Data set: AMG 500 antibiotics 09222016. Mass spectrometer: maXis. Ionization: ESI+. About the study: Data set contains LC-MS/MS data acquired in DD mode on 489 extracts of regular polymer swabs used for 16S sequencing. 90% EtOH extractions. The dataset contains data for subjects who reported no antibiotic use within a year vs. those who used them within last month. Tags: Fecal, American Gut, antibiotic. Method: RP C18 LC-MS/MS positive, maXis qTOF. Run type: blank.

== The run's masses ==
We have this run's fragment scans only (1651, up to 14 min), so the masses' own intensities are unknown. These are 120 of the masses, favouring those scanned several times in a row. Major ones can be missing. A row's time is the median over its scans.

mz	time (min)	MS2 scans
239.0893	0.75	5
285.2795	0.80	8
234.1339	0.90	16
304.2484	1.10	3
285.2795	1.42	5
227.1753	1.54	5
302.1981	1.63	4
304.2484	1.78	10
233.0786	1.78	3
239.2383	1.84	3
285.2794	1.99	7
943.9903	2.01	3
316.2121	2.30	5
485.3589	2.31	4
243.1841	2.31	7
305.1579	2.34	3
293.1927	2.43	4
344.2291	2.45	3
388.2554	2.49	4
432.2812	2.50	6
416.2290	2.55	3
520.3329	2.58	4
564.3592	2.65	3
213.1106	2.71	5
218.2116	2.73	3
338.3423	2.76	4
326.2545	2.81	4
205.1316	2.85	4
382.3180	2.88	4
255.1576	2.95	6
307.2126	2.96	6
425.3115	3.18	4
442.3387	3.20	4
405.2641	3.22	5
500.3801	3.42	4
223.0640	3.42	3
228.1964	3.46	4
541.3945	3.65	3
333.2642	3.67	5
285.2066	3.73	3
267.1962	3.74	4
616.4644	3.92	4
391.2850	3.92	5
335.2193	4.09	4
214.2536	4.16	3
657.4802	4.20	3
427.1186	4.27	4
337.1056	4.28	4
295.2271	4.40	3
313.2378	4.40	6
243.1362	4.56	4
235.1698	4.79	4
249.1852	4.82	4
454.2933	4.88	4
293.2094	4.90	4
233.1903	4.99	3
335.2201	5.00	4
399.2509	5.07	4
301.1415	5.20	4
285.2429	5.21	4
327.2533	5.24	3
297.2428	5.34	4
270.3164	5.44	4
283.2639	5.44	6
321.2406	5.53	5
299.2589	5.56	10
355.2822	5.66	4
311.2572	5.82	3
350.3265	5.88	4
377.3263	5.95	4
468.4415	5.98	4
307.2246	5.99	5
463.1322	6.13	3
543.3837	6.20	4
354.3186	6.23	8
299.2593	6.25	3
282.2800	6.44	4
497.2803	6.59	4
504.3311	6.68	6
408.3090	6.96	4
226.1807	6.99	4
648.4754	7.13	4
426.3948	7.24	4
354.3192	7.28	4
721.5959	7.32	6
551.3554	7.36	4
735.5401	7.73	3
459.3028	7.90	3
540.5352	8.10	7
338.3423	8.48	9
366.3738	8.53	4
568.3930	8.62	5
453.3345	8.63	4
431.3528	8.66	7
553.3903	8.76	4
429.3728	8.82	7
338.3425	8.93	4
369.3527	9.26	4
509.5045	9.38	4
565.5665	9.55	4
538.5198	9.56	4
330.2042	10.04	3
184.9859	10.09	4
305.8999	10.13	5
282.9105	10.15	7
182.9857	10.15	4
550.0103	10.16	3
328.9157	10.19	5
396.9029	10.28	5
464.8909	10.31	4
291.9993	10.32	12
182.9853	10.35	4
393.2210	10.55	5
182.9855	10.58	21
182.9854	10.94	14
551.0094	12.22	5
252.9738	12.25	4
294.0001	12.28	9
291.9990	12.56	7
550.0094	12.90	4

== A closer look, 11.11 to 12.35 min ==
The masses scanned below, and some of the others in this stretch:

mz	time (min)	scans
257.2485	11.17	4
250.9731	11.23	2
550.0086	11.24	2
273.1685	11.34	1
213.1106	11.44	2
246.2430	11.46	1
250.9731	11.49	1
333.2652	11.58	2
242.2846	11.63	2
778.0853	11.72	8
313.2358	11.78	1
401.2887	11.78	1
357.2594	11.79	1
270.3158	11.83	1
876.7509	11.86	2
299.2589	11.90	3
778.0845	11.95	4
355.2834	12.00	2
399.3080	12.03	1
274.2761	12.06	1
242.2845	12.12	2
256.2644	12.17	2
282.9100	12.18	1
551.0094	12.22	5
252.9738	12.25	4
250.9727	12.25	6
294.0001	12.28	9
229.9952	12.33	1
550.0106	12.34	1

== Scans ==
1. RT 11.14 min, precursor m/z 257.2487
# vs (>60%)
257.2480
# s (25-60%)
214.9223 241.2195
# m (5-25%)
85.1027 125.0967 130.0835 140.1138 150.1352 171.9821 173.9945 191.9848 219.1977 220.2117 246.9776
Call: Ion formula probably C16H33O2+. A better scan would help confirm this. Some main peaks are unassigned, so the spectrum may be mixed.

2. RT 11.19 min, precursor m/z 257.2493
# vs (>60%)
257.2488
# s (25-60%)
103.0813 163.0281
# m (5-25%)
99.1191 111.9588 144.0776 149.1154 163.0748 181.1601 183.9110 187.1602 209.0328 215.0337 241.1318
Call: Ion formula probably C16H33O2+. A better scan would help confirm this. Some main peaks are unassigned, so the spectrum may be mixed.

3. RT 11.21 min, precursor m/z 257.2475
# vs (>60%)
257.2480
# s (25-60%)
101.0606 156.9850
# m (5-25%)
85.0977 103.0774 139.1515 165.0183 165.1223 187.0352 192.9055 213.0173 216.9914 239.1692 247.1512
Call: Ion formula probably C16H33O2+. Some main peaks are unassigned, so the spectrum may be mixed.

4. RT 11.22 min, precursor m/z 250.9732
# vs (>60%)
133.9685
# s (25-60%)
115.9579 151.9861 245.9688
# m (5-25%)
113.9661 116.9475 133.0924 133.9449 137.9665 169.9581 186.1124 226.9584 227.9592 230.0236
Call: Likely inorganic or metal-containing ion. A better scan would help confirm this. (p = 0.67)

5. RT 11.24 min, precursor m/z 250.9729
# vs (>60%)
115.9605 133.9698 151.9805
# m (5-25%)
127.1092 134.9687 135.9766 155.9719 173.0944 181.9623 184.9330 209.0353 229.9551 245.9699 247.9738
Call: Likely inorganic or metal-containing ion. A better scan would help confirm this. (p = 0.77)

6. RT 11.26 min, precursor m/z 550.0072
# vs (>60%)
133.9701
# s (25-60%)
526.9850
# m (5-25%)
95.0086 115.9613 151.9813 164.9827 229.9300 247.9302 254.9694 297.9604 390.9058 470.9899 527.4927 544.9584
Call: Likely inorganic or metal-containing ion. A better scan would help confirm this. (p = 0.67)

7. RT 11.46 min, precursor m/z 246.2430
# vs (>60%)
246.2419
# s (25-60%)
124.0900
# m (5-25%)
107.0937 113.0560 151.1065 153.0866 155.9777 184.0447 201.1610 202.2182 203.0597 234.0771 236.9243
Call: Ion formula probably C14H32NO2+.

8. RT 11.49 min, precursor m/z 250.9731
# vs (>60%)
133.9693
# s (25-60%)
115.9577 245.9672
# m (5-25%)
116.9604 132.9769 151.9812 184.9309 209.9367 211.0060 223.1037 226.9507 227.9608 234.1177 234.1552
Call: Likely inorganic or metal-containing ion. (p = 0.80)

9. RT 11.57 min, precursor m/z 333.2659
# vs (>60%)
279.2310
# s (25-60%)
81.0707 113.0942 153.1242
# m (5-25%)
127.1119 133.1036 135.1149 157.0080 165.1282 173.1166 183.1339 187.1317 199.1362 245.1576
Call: Low-mass fragments fit 81.0707 C6H9+.

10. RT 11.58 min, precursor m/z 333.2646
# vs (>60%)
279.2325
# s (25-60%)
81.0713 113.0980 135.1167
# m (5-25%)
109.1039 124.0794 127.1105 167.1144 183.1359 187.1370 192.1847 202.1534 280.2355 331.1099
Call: Ion formula probably C18H37O5+. Some main peaks are unassigned, so the spectrum may be mixed.

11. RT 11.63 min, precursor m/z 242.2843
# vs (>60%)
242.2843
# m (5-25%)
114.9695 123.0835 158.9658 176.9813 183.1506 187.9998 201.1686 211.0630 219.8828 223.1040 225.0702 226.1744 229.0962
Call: Ion formula probably C16H36N+.

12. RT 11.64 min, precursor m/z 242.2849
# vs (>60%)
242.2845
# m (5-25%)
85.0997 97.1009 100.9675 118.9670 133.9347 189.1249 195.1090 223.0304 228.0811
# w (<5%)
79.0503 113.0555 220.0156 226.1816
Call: Ion formula probably C16H36N+.

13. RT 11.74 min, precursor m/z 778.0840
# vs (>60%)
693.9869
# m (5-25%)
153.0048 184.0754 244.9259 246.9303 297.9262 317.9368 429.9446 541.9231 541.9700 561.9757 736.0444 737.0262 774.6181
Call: No annotation.

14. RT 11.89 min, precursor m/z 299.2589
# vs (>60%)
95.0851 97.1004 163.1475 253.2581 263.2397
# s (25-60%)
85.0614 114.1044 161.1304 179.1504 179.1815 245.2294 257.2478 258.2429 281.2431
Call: Neutral losses: C2H2O to 257.2478. Low-mass fragments fit 97.1004 C7H13+, 95.0851 C7H11+.

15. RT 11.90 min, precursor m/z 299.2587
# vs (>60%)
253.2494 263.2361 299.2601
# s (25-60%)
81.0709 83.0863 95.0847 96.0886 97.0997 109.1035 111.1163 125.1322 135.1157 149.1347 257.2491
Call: C18H35O3+; most likely C18H34O3 as [M+H]+. No structure assigned.

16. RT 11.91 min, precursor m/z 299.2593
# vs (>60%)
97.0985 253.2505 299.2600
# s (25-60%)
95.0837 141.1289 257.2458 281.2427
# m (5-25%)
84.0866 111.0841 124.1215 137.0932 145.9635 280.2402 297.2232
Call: Ion formula probably C18H35O3+. Some main peaks are unassigned, so the spectrum may be mixed.

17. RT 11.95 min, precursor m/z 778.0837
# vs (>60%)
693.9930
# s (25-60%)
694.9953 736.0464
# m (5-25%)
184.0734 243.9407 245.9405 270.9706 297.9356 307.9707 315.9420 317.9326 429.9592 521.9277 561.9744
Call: No confident match or formula.

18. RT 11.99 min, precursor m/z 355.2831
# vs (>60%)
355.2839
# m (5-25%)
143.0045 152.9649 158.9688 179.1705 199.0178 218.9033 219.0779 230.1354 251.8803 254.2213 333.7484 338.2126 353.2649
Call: Ion formula probably C21H39O4+. A better scan would help confirm this.

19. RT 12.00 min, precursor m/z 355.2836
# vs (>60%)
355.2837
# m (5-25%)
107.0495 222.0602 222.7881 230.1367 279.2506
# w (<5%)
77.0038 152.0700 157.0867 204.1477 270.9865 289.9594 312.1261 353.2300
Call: Ion formula probably C21H39O4+. A better scan would help confirm this.

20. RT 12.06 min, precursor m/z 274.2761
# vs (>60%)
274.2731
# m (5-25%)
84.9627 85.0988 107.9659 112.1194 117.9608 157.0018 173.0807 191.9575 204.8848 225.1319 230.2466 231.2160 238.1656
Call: Ion formula probably C16H36NO2+. A better scan would help confirm this.

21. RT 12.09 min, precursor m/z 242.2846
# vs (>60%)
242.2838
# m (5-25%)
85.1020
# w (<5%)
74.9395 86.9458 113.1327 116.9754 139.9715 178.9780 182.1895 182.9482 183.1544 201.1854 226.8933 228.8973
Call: Ion formula C16H36N+; adduct and structure open.

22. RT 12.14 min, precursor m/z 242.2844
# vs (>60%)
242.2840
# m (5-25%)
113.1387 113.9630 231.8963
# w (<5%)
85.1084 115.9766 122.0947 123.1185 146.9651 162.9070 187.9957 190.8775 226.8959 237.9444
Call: Ion formula probably C16H36N+.

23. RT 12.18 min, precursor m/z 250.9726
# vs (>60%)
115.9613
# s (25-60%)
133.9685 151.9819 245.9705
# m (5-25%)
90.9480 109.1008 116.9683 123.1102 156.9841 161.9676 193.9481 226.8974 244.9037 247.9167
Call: Likely inorganic or metal-containing ion. A better scan would help confirm this. (p = 0.78)

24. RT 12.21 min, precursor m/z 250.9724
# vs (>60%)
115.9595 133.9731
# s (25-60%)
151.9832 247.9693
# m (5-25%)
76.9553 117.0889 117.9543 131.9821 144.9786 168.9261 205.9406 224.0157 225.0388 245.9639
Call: Likely inorganic or metal-containing ion. A better scan would help confirm this. (p = 0.78)

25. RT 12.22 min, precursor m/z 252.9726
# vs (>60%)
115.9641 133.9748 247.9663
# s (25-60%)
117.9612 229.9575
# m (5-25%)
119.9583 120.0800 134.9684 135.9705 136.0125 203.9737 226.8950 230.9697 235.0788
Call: Likely inorganic or metal-containing ion. (p = 0.80)

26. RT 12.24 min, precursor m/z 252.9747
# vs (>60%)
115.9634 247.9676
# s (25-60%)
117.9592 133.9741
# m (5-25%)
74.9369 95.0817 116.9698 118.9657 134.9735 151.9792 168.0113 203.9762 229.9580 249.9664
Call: Likely inorganic or metal-containing ion. (p = 0.80)

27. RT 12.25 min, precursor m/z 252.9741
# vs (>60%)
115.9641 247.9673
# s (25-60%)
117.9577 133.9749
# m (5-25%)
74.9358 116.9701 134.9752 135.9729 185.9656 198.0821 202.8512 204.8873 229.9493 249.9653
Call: Likely inorganic or metal-containing ion. (p = 0.80)

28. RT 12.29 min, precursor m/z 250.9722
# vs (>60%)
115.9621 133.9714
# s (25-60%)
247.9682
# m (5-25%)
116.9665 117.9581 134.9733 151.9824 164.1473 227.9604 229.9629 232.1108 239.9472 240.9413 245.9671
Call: Likely inorganic or metal-containing ion. A better scan would help confirm this. (p = 0.78)

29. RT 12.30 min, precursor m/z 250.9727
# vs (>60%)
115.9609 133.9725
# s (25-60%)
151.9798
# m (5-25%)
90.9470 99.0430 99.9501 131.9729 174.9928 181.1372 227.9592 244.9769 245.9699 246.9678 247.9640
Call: Likely inorganic or metal-containing ion. (p = 0.80)

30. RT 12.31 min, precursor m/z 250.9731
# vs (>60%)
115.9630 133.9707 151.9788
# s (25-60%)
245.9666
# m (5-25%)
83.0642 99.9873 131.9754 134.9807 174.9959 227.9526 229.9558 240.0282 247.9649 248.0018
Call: Likely inorganic or metal-containing ion. (p = 0.80)

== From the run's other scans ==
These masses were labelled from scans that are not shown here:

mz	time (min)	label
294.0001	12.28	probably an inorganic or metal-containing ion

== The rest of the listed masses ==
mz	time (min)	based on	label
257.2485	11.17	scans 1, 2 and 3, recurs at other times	tentatively C16H33O2+ (the spectrum may be mixed) (perhaps background, or a peak's tail)
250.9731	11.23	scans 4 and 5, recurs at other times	probably an inorganic or metal-containing ion (perhaps background, or a peak's tail)
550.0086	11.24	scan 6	probably an inorganic or metal-containing ion
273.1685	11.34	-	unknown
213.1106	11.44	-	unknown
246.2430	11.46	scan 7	tentatively C14H32NO2+
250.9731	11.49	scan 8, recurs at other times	probably an inorganic or metal-containing ion (perhaps background, or a peak's tail)
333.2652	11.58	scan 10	tentatively C18H37O5+ (the spectrum may be mixed)
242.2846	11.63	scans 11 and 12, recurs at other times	tentatively C16H36N+ (perhaps background, or a peak's tail)
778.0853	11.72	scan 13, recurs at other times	unknown (perhaps background, or a peak's tail)
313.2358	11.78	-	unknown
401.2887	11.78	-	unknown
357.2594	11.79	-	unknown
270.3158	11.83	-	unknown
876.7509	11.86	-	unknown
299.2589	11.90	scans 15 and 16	probably C18H34O3 [M+H]+
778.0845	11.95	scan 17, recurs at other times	unknown (perhaps background, or a peak's tail)
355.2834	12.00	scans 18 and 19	tentatively C21H39O4+
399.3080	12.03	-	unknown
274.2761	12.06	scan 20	tentatively C16H36NO2+
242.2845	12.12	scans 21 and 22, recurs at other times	probably C16H36N+ (perhaps background, or a peak's tail)
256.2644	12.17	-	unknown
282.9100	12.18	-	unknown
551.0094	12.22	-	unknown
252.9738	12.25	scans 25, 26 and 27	probably an inorganic or metal-containing ion
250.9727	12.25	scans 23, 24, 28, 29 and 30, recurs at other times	probably an inorganic or metal-containing ion (perhaps background, or a peak's tail)
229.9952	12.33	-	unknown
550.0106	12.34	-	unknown